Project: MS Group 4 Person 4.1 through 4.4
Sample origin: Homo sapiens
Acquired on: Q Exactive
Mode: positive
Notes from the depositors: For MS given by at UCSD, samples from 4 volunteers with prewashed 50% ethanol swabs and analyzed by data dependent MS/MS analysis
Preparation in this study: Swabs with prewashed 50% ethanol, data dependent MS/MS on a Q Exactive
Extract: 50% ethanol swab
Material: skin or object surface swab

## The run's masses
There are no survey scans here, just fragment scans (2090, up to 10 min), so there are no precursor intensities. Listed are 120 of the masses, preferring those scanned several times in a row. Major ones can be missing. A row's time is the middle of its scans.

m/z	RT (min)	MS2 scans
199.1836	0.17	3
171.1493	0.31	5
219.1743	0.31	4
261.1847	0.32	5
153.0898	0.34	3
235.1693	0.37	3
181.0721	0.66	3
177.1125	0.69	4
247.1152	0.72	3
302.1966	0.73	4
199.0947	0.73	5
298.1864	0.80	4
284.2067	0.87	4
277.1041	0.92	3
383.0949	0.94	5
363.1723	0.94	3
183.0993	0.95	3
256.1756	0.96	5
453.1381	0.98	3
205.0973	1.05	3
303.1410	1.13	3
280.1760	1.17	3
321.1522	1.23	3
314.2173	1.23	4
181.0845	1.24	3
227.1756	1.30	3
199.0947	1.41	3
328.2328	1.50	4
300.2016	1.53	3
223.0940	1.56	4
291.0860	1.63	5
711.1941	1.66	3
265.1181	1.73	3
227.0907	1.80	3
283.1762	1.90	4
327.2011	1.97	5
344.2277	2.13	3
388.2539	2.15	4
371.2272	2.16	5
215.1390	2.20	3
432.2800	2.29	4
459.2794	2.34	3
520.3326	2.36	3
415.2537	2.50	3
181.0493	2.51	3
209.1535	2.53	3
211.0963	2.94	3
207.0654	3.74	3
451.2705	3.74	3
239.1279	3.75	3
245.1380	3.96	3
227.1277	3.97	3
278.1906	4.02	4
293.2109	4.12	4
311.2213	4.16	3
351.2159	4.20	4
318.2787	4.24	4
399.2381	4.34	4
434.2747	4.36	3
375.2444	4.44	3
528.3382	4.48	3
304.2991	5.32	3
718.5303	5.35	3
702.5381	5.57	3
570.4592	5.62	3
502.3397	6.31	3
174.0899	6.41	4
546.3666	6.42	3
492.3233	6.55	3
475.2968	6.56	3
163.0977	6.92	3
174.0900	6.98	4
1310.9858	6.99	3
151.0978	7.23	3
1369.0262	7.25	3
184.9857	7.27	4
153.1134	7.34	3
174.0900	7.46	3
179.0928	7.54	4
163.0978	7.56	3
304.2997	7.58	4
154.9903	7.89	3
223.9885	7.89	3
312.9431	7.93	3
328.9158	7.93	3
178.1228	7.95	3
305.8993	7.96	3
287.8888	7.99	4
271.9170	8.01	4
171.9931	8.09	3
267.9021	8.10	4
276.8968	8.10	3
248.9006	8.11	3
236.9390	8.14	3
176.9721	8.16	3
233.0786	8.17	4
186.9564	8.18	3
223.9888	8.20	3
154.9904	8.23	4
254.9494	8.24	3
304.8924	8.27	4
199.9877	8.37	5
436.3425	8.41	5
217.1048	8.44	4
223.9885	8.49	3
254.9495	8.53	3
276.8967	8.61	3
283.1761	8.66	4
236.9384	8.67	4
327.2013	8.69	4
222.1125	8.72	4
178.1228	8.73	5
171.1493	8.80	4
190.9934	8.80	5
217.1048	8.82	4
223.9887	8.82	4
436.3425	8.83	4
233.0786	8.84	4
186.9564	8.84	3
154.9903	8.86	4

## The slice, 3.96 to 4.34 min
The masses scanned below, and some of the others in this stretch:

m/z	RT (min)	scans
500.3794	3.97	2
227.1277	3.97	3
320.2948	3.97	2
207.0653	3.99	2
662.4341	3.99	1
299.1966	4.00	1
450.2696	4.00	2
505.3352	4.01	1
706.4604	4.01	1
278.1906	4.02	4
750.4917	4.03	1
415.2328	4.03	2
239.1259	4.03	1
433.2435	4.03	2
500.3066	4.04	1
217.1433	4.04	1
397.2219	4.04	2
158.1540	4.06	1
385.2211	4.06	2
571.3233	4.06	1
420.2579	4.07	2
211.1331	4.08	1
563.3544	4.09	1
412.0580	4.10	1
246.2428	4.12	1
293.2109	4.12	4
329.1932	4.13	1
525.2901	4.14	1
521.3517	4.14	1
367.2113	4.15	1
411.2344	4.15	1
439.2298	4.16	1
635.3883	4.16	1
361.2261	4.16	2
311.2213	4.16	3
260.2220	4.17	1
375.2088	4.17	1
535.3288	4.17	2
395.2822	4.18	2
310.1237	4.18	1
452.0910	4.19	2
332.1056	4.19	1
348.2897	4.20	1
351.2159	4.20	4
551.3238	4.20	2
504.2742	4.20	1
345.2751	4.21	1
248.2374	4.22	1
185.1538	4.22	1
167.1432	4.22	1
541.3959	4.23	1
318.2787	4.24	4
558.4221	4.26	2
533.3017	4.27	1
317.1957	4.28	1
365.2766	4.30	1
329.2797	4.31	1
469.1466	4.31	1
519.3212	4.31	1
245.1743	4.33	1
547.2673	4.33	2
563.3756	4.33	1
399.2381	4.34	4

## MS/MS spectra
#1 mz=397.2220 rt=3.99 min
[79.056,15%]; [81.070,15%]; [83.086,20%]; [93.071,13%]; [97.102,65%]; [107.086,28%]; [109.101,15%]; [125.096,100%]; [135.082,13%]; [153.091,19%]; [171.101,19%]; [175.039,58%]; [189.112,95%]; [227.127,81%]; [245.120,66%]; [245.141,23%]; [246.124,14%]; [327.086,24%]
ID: Small ions: 125.096 C8H13O+, 109.101 C8H13+, 107.086 C8H11+, 97.102 C7H13+, 83.086 C6H11+, 81.070 C6H9+. No confident formula. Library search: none.

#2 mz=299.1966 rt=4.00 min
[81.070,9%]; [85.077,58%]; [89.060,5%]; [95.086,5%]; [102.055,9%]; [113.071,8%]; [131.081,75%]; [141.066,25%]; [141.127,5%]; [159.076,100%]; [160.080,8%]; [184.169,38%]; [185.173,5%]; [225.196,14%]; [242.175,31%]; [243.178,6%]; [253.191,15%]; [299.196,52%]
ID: Ion C15H27N2O4+, likely [M+H]+ of C15H26N2O4; structure open. (p = 0.94).
Fragment ions:
  299.196 = precursor
  253.191 = C14H25N2O2+ (loss of CH2O2)
  242.175 = C13H24NO3+ (loss of C2H3NO)
  225.196 = C13H25N2O+ (loss of C2H2O3)
  184.169 = C11H22NO+
  159.076 = C6H11N2O3+
  141.127 = C9H17O+
  141.066 = C6H9N2O2+
  131.081 = C5H11N2O2+
  113.071 = C5H9N2O+
  102.055 = C4H8NO2+
  95.086 = C7H11+
  85.077 = C4H9N2+
  81.070 = C6H9+

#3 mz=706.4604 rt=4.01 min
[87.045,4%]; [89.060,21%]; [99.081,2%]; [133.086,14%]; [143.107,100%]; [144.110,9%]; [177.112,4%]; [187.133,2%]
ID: Ion C32H68NO15+, likely [M+NH4]+ of C32H64O15; structure open. (p = 0.99).
Candidates for C32H64O15 [M+NH4]+, with the chance of each:
  CCCCCC(=O)OCCOCCOCCOCCOCCOCCOCCOCCOCCOCCOCCOCCOCCO (in silico), p=18%
  other, p=82%
Fragment ions:
  143.107 = C8H15O2+
  89.060 = C4H9O2+

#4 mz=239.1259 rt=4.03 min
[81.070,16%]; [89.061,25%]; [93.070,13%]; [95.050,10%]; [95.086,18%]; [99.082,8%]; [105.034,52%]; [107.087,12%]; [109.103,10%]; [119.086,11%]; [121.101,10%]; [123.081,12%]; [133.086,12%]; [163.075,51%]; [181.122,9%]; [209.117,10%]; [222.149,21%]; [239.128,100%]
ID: Ion C13H19O4+, likely [M+H]+ of C13H18O4; structure open. (p = 0.92). Class: Benzene and substituted derivatives.
Candidates for C13H18O4 [M+H]+, with the chance of each:
  1-(2-hydroxypropoxy)propan-2-yl benzoate, CC(O)COCC(C)OC(=O)c1ccccc1, p=10%
  other, p=90%
Fragment ions:
  239.128 = precursor
  209.117 = C12H17O3+ (loss of CH2O)
  181.122 = C11H17O2+ (loss of C2H2O2)
  163.075 = C10H11O2+ (loss of C3H8O2)
  123.081 = C8H11O+
  121.101 = C9H13+
  119.086 = C9H11+
  105.034 = C7H5O+
  95.086 = C7H11+
  95.050 = C6H7O+
  93.070 = C7H9+
  81.070 = C6H9+

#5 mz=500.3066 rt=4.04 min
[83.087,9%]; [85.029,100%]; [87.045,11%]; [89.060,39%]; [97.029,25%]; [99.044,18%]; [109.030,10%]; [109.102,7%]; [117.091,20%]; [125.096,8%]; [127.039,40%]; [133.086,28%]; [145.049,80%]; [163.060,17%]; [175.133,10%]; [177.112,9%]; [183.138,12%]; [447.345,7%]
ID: Ion C22H46NO11+, likely [M+NH4]+ of C22H42O11; structure open. (p = 0.94).
Fragment ions:
  183.138 = C11H19O2+
  175.133 = C9H19O3+
  163.060 = C6H11O5+
  145.049 = C6H9O4+
  127.039 = C6H7O3+
  125.096 = C8H13O+
  117.091 = C6H13O2+
  109.102 = C8H13+
  99.044 = C5H7O2+
  97.029 = C5H5O2+
  89.060 = C4H9O2+
  87.045 = C4H7O2+
  85.029 = C4H5O2+

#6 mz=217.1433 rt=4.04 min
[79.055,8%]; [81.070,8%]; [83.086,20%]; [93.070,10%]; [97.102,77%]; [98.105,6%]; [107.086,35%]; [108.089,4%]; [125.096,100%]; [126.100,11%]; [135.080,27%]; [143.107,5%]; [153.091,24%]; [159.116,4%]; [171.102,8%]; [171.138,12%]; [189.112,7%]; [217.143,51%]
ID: Tentatively azelaic acid monoethyl ester, CCOC(=O)CCCCCCCC(=O)O (C11H20O4, [M+H]+). (p = 0.55).
Candidates for C11H20O4 [M+H]+, with the chance of each:
  azelaic acid monoethyl ester, CCOC(=O)CCCCCCCC(=O)O, p=55%
  Undecanedioic acid, O=C(O)CCCCCCCCCC(=O)O, p=3%
  other, p=42%
Fragment ions:
  217.143 = precursor
  189.112 = C9H17O4+ (loss of C2H4)
  171.138 = C10H19O2+ (loss of CH2O2)
  171.102 = C9H15O3+ (loss of C2H6O)
  153.091 = C9H13O2+
  143.107 = C8H15O2+ (loss of C3H6O2)
  135.080 = C9H11O+
  125.096 = C8H13O+ (loss of C3H8O3)
  107.086 = C8H11+
  97.102 = C7H13+
  93.070 = C7H9+
  83.086 = C6H11+
  81.070 = C6H9+
  79.055 = C6H7+

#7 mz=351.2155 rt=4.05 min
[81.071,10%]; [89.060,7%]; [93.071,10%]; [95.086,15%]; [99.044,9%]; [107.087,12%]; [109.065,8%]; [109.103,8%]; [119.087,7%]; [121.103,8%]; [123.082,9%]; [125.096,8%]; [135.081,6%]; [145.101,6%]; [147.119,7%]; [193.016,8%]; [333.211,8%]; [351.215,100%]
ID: Ion formula probably C18H32NaO5+.

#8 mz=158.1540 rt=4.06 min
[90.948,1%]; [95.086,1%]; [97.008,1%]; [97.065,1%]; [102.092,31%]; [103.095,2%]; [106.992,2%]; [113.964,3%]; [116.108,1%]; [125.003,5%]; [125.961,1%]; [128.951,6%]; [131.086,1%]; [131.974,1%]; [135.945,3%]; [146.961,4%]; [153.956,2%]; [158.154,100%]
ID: Ion C9H20NO+, likely [M+H]+ of C9H19NO; structure open. (p = 0.96).
Fragment ions:
  158.154 = precursor
  102.092 = C5H12NO+ (loss of C4H8)

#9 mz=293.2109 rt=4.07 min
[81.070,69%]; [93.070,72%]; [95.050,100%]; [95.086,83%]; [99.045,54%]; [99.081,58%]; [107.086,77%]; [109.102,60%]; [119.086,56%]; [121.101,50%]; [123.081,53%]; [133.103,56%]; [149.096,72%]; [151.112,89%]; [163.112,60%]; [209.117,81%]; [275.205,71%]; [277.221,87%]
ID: Small ions: 149.096 C10H13O+, 123.081 C8H11O+, 121.101 C9H13+, 119.086 C9H11+, 109.102 C8H13+, 107.086 C8H11+, 99.081 C6H11O+, 99.045 C5H7O2+, 95.086 C7H11+, 95.050 C6H7O+, 93.070 C7H9+, 81.070 C6H9+. No confident formula. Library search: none.

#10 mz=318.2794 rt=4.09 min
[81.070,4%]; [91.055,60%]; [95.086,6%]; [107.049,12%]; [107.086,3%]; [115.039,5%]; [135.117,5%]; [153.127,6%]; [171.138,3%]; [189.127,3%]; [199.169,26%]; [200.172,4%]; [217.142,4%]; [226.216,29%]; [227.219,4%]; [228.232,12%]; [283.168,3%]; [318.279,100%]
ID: Ion formula probably C21H36NO+. (p = 0.80).
Fragment ions:
  318.279 = precursor
  228.232 = C14H30NO+ (loss of C7H6)
  226.216 = C14H28NO+ (loss of C7H8)
  189.127 = C13H17O+
  153.127 = C10H17O+
  135.117 = C10H15+
  107.086 = C8H11+
  107.049 = C7H7O+
  95.086 = C7H11+
  91.055 = C7H7+
  81.070 = C6H9+

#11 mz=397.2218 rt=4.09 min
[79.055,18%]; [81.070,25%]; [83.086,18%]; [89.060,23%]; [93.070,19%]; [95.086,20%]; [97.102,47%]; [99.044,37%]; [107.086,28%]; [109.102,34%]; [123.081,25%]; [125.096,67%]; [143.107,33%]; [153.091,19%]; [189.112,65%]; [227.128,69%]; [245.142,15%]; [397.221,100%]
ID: Composition C21H33O7+; not identified further. Another ion of the same compound would help confirm this. (p = 0.91).
Fragment ions:
  397.221 = precursor
  227.128 = C12H19O4+
  189.112 = C9H17O4+
  153.091 = C9H13O2+
  143.107 = C8H15O2+
  125.096 = C8H13O+
  123.081 = C8H11O+
  109.102 = C8H13+
  107.086 = C8H11+
  99.044 = C5H7O2+
  97.102 = C7H13+
  95.086 = C7H11+
  93.070 = C7H9+
  89.060 = C4H9O2+
  83.086 = C6H11+
  81.070 = C6H9+
  79.055 = C6H7+

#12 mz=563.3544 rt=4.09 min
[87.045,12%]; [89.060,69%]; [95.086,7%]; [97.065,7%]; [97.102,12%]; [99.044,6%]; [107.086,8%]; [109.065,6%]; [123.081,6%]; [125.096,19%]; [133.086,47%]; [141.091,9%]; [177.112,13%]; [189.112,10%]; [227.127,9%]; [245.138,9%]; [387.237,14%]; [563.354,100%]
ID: Ion formula probably C30H52NaO8+. Another ion of the same compound would help confirm this. (p = 0.51).
Fragment ions:
  563.354 = precursor
  245.138 = C12H21O5+
  227.127 = C12H19O4+
  189.112 = C9H17O4+
  141.091 = C8H13O2+
  125.096 = C8H13O+
  123.081 = C8H11O+
  109.065 = C7H9O+
  107.086 = C8H11+
  99.044 = C5H7O2+
  97.102 = C7H13+
  97.065 = C6H9O+
  95.086 = C7H11+
  87.045 = C4H7O2+

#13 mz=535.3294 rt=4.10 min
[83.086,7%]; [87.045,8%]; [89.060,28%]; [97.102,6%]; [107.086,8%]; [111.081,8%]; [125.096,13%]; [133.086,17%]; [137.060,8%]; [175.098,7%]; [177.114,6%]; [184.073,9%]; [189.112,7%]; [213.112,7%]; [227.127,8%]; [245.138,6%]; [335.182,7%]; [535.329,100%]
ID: Small ions: 125.096 C8H13O+, 111.081 C7H11O+, 107.086 C8H11+, 97.102 C7H13+, 89.060 C4H9O2+, 87.045 C4H7O2+, 83.086 C6H11+. Possible markers: 89.060 (polyethylene glycol unit). No confident formula. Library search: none.

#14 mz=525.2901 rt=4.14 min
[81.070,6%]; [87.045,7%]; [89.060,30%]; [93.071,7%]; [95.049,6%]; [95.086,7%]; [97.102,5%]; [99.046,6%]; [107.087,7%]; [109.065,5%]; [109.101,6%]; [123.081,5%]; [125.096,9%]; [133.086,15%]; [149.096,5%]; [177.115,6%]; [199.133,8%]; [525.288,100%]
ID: Ion formula probably C24H45O12+. (p = 0.59).
Fragment ions:
  525.288 = precursor
  199.133 = C11H19O3+
  149.096 = C10H13O+
  125.096 = C8H13O+
  123.081 = C8H11O+
  109.101 = C8H13+
  109.065 = C7H9O+
  97.102 = C7H13+
  95.086 = C7H11+
  95.049 = C6H7O+
  89.060 = C4H9O2+
  87.045 = C4H7O2+
  81.070 = C6H9+

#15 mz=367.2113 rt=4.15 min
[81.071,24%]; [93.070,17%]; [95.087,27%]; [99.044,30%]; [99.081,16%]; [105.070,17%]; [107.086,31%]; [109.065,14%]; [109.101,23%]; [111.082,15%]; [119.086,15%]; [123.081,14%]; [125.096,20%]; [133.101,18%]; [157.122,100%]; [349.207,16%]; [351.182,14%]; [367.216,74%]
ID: Small ions: 125.096 C8H13O+, 123.081 C8H11O+, 119.086 C9H11+, 109.101 C8H13+, 109.065 C7H9O+, 107.086 C8H11+, 105.070 C8H9+, 99.081 C6H11O+, 99.044 C5H7O2+, 93.070 C7H9+. Formula candidates: C20H31O6+, score 0.46. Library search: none.

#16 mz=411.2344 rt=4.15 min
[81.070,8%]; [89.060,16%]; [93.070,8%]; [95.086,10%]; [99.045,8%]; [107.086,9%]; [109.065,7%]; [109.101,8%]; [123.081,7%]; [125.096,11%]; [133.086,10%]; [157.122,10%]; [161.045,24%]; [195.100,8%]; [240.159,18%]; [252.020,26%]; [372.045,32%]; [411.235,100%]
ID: Small ions: 125.096 C8H13O+, 123.081 C8H11O+, 109.101 C8H13+, 109.065 C7H9O+, 107.086 C8H11+, 99.045 C5H7O2+, 95.086 C7H11+, 93.070 C7H9+, 89.060 C4H9O2+, 81.070 C6H9+. Possible markers: 89.060 (polyethylene glycol unit). No confident formula. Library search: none.

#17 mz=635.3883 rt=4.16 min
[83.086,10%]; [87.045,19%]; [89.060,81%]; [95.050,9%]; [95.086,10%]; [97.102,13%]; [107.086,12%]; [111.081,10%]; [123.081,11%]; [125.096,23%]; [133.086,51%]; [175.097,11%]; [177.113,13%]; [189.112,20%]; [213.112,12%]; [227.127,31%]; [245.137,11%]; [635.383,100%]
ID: Tentatively HO-PEG14-OH, OCCOCCOCCOCCOCCOCCOCCOCCOCCOCCOCCOCCOCCOCCO (C28H58O15, [M+H]+). A better scan would help confirm this. (p = 0.65).
Candidates for C28H58O15 [M+H]+, with the chance of each:
  HO-PEG14-OH, OCCOCCOCCOCCOCCOCCOCCOCCOCCOCCOCCOCCOCCOCCO, p=65%
  other, p=35%
Fragment ions:
  635.383 = precursor
  227.127 = C12H19O4+
  213.112 = C11H17O4+
  189.112 = C9H17O4+
  175.097 = C8H15O4+
  125.096 = C8H13O+
  123.081 = C8H11O+
  111.081 = C7H11O+
  107.086 = C8H11+
  97.102 = C7H13+
  95.086 = C7H11+
  95.050 = C6H7O+
  89.060 = C4H9O2+
  87.045 = C4H7O2+
  83.086 = C6H11+

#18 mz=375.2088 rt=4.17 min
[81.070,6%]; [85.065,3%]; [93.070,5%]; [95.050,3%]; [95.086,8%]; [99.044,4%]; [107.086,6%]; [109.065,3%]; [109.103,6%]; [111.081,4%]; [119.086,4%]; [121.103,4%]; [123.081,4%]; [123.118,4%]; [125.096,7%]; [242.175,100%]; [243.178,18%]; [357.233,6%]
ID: Small ions: 125.096 C8H13O+, 107.086 C8H11+, 95.086 C7H11+, 93.070 C7H9+, 81.070 C6H9+. No confident formula. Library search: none.

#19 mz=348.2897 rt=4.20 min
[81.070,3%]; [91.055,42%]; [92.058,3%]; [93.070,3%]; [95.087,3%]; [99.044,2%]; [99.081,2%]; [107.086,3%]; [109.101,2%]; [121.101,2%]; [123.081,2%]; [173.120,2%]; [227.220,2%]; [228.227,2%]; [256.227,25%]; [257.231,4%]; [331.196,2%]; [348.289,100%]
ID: Ion C22H38NO2+, likely [M]+ of C22H38NO2; structure open. (p = 0.95).
Candidates for C22H38NO2 [M]+, with the chance of each:
  C[N+](C)(CCCCCCCCCCCCC(=O)O)Cc1ccccc1 (in silico), p=19%
  other, p=81%
Fragment ions:
  348.289 = precursor
  256.227 = C15H30NO2+ (loss of C7H8)
  123.081 = C8H11O+
  121.101 = C9H13+
  109.101 = C8H13+
  107.086 = C8H11+
  99.081 = C6H11O+
  99.044 = C5H7O2+
  93.070 = C7H9+
  91.055 = C7H7+
  81.070 = C6H9+

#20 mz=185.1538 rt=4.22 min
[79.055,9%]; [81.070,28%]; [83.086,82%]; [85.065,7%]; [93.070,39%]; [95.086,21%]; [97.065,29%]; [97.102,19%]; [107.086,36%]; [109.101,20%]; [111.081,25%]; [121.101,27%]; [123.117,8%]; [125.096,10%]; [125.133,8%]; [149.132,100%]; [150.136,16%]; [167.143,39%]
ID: Likely delta-Undecalactone, CCCCCCC1CCCC(=O)O1 or a close isomer (C11H20O2, [M+H]+). (p = 0.74).
Candidates, with the chance of each:
  delta-Undecalactone, CCCCCCC1CCCC(=O)O1 as [M+H]+, p=24%
  3S-hydroxy-undecanoic acid, CCCCCCCCC(O)CC(=O)O as [M+H-H2O]+, p=5%
  gamma-Undecalactone, CCCCCCCC1CCC(=O)O1 as [M+H]+, p=5%
  CCCCCCC1(C)CCC(=O)O1 as [M+H]+, p=4%
  other, p=62%
Fragment ions:
  167.143 = C11H19O+ (loss of H2O)
  149.132 = C11H17+ (loss of 2 H2O)
  125.133 = C9H17+ (loss of C2H4O2)
  125.096 = C8H13O+ (loss of C3H8O)
  123.117 = C9H15+ (loss of C2H6O2)
  121.101 = C9H13+
  111.081 = C7H11O+ (loss of C4H10O)
  109.101 = C8H13+ (loss of C3H8O2)
  107.086 = C8H11+
  97.102 = C7H13+ (loss of C4H8O2)
  97.065 = C6H9O+ (loss of C5H12O)
  95.086 = C7H11+ (loss of C4H10O2)
  93.070 = C7H9+
  85.065 = C5H9O+
  83.086 = C6H11+
  81.070 = C6H9+
  79.055 = C6H7+

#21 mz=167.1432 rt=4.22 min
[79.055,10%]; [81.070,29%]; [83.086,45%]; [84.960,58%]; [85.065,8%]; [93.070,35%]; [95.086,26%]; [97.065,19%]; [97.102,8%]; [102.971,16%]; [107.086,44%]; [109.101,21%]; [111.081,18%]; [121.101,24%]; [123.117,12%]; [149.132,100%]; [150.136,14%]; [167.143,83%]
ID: Appears at about the same time as scan 20, and the two masses fit one molecule, C11H20O2, as [M+H]+ there and [M+H-H2O]+ here. So this ion is probably C11H19O+.
Fragment ions:
  167.143 = precursor
  149.132 = C11H17+ (loss of H2O)
  123.117 = C9H15+ (loss of C2H4O)
  121.101 = C9H13+ (loss of C2H6O)
  111.081 = C7H11O+ (loss of C4H8)
  109.101 = C8H13+ (loss of C3H6O)
  107.086 = C8H11+ (loss of C3H8O)
  97.102 = C7H13+ (loss of C4H6O)
  97.065 = C6H9O+ (loss of C5H10)
  95.086 = C7H11+ (loss of C4H8O)
  93.070 = C7H9+ (loss of C4H10O)
  85.065 = C5H9O+ (loss of C6H10)
  83.086 = C6H11+ (loss of C5H8O)
  81.070 = C6H9+ (loss of C5H10O)
  79.055 = C6H7+ (loss of C5H12O)

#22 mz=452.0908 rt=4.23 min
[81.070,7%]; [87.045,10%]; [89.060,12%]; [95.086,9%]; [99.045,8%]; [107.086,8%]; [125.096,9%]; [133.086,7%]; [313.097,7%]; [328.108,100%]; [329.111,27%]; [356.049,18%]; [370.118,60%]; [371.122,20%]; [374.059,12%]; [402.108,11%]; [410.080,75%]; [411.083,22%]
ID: Tentatively CC(=O)Nc1ccc(Nc2cc(S(=O)(=O)O)c(N)c3c2C(=O)c2ccccc2C3=O)cc1 or a related isomer (C22H17N3O6S, [M+H]+). (p = 0.50). Class: Anthracenes.
Candidates for C22H17N3O6S [M+H]+, with the chance of each:
  CC(=O)Nc1ccc(Nc2cc(S(=O)(=O)O)c(N)c3c2C(=O)c2ccccc2C3=O)cc1, p=18%
  CC(=O)Nc1cccc(Nc2cc(S(=O)(=O)O)c(N)c3c2C(=O)c2ccccc2C3=O)c1, p=14%
  other, p=68%
Fragment ions:
  410.080 = C20H16N3O5S+ (loss of C2H2O)
  402.108 = C22H16N3O5+ (loss of H2OS)
  374.059 = C20H12N3O3S+ (loss of C2H6O3)
  370.118 = C22H16N3O3+ (loss of H2O3S)
  328.108 = C20H14N3O2+
  313.097 = C20H13N2O2+
  107.086 = C8H11+
  87.045 = C4H7O2+
  81.070 = C6H9+

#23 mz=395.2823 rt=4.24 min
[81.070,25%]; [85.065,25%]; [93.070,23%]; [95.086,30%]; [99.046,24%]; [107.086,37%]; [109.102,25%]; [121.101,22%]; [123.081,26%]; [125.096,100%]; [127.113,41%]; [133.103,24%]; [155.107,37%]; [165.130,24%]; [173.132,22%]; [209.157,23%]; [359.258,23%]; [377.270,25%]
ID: Small ions: 173.132 C13H17+, 155.107 C9H15O2+, 125.096 C8H13O+, 123.081 C8H11O+, 121.101 C9H13+, 109.102 C8H13+, 107.086 C8H11+, 95.086 C7H11+, 93.070 C7H9+, 85.065 C5H9O+, 81.070 C6H9+. No confident formula. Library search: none.

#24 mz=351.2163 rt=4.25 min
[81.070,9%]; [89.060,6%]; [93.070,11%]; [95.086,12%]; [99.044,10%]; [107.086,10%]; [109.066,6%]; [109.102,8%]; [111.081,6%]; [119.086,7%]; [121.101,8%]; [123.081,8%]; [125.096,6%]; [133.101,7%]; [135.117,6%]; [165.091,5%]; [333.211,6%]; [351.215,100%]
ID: Ion formula probably C20H31O5+. (p = 0.75).
Fragment ions:
  351.215 = precursor
  165.091 = C10H13O2+
  135.117 = C10H15+
  125.096 = C8H13O+
  123.081 = C8H11O+
  121.101 = C9H13+
  119.086 = C9H11+
  111.081 = C7H11O+
  109.102 = C8H13+
  107.086 = C8H11+
  99.044 = C5H7O2+
  95.086 = C7H11+
  93.070 = C7H9+
  81.070 = C6H9+

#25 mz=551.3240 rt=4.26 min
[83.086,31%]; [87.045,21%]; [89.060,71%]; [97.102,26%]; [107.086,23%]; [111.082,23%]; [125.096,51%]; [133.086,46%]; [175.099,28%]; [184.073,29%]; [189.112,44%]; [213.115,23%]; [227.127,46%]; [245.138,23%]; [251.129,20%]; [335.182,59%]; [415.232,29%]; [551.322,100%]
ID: Small ions: 125.096 C8H13O+, 107.086 C8H11+, 97.102 C7H13+, 89.060 C4H9O2+, 87.045 C4H7O2+, 83.086 C6H11+. Possible markers: 89.060 (polyethylene glycol unit). No confident formula. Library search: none.

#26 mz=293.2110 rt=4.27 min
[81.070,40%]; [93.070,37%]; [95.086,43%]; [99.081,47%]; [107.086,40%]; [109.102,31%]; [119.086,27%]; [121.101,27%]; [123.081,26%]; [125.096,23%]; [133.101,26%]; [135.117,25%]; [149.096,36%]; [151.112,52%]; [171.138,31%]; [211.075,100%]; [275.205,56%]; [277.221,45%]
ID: Small ions: 171.138 C10H19O2+, 151.112 C10H15O+, 149.096 C10H13O+, 135.117 C10H15+, 125.096 C8H13O+, 123.081 C8H11O+, 121.101 C9H13+, 119.086 C9H11+, 109.102 C8H13+, 107.086 C8H11+, 99.081 C6H11O+, 95.086 C7H11+, 93.070 C7H9+, 81.070 C6H9+. No confident formula. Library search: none.

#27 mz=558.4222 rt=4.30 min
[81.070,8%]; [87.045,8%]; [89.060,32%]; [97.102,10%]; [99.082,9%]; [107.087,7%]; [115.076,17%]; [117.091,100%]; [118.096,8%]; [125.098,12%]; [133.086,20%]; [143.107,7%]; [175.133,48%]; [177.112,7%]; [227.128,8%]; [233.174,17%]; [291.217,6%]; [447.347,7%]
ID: [M+NH4]+ of C27H56O10, probably PPG (9), CC(O)COC(C)COC(C)COC(C)COC(C)COC(C)COC(C)COC(C)COC(C)CO. A better scan would help confirm this. (p = 0.76).
Candidates for C27H56O10 [M+NH4]+, with the chance of each:
  PPG (9), CC(O)COC(C)COC(C)COC(C)COC(C)COC(C)COC(C)COC(C)COC(C)CO, p=76%
  other, p=24%
Fragment ions:
  291.217 = C15H31O5+
  233.174 = C12H25O4+
  227.128 = C12H19O4+
  175.133 = C9H19O3+
  143.107 = C8H15O2+
  117.091 = C6H13O2+
  115.076 = C6H11O2+
  97.102 = C7H13+
  89.060 = C4H9O2+ from *COC(C)CO
  87.045 = C4H7O2+
  81.070 = C6H9+

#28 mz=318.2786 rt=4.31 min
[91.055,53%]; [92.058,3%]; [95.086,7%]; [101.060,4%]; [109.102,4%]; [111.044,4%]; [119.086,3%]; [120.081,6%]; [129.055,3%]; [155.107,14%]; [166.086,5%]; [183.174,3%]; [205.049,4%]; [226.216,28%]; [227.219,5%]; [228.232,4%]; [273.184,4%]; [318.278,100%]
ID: Ion C21H36NO+, likely [M]+ of C21H36NO; structure open. (p = 0.85).
Candidates for C21H36NO [M]+, with the chance of each:
  CC(=O)CCCCCCCCCC[N+](C)(C)Cc1ccccc1 (in silico), p=10%
  other, p=90%
Fragment ions:
  318.278 = precursor
  228.232 = C14H30NO+ (loss of C7H6)
  226.216 = C14H28NO+ (loss of C7H8)
  183.174 = C12H23O+
  120.081 = C8H10N+
  119.086 = C9H11+
  109.102 = C8H13+
  95.086 = C7H11+
  91.055 = C7H7+

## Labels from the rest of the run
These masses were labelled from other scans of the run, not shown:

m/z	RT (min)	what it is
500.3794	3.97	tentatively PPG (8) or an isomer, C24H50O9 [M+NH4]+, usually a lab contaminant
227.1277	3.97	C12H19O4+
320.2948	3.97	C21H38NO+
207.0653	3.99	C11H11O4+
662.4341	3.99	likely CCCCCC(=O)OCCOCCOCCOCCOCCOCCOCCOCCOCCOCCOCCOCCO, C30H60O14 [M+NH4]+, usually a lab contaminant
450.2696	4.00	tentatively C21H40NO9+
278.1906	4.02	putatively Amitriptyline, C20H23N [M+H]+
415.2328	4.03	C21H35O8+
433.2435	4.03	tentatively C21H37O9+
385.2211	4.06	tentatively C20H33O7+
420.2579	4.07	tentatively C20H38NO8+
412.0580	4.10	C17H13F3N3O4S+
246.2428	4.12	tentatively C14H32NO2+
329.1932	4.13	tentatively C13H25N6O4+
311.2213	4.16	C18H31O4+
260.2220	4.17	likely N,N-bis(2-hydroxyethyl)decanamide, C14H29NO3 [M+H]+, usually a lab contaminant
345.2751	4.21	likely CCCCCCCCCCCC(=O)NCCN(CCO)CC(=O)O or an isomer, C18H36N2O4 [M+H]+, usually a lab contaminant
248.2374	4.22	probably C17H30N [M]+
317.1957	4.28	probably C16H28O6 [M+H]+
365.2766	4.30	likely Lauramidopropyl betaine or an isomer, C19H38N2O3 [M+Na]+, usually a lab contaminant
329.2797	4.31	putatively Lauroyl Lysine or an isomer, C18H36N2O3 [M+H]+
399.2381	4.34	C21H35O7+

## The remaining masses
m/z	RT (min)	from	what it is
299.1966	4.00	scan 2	probably C15H26N2O4 [M+H]+
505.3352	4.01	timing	probably [M+Na]+ of the molecule that gives 500.3794 (tentatively PPG (8) or an isomer), usually a lab contaminant
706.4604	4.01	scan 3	probably C32H64O15 [M+NH4]+, in a PEG-type series, so probably a contaminant
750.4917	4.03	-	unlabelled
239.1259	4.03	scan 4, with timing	probably C13H18O4 [M+H]+, though it may just be [M+Na]+ of the molecule that gives 217.1433 (tentatively azelaic acid monoethyl ester)
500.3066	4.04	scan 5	probably C22H42O11 [M+NH4]+
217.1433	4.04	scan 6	tentatively azelaic acid monoethyl ester, C11H20O4 [M+H]+
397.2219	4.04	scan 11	probably C21H33O7+
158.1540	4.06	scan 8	probably C9H19NO [M+H]+
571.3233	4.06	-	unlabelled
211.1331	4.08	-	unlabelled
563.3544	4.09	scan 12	tentatively C30H52NaO8+
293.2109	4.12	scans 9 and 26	unlabelled
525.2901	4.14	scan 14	tentatively C24H45O12+
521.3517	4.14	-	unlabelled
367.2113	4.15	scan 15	unlabelled
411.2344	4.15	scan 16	unlabelled
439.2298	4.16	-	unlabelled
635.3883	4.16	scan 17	tentatively HO-PEG14-OH, C28H58O15 [M+H]+, usually a lab contaminant
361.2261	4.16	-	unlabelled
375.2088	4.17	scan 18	unlabelled
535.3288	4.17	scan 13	unlabelled
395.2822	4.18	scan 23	unlabelled
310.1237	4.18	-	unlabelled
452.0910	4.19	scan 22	tentatively CC(=O)Nc1ccc(Nc2cc(S(=O)(=O)O)c(N)c3c2C(=O)c2ccccc2C3=O)cc1 or an isomer, C22H17N3O6S [M+H]+
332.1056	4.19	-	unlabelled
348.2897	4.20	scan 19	probably C22H38NO2 [M]+
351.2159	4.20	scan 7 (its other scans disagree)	tentatively C18H32NaO5+
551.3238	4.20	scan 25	unlabelled
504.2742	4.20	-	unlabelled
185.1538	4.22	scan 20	likely delta-Undecalactone or an isomer, C11H20O2 [M+H]+
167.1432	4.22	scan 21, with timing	probably [M+H-H2O]+ of the molecule that gives 185.1538 (likely delta-Undecalactone or an isomer)
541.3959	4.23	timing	probably [M+H]+ of the molecule that gives 558.4221 (likely PPG (9)), usually a lab contaminant
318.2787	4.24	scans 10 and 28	probably C21H36NO [M]+
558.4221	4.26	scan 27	likely PPG (9), C27H56O10 [M+NH4]+, usually a lab contaminant
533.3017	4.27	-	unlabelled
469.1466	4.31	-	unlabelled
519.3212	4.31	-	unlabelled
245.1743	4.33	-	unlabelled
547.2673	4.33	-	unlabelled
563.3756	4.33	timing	probably [M+Na]+ of the molecule that gives 558.4221 (likely PPG (9)), usually a lab contaminant

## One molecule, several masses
- At 3.97 min, 2 masses probably come from one molecule, tentatively PPG (8) or an isomer (C24H50O9), usually a lab contaminant: 500.3794 [M+NH4]+ and 505.3352 [M+Na]+.
- At 4.22 min, 2 masses probably come from one molecule, likely delta-Undecalactone or an isomer (C11H20O2): 185.1538 [M+H]+ and 167.1432 [M+H-H2O]+.
- At 4.26 min, 3 masses probably come from one molecule, likely PPG (9) (C27H56O10), usually a lab contaminant: 558.4221 [M+NH4]+, 541.3959 [M+H]+ and 563.3756 [M+Na]+.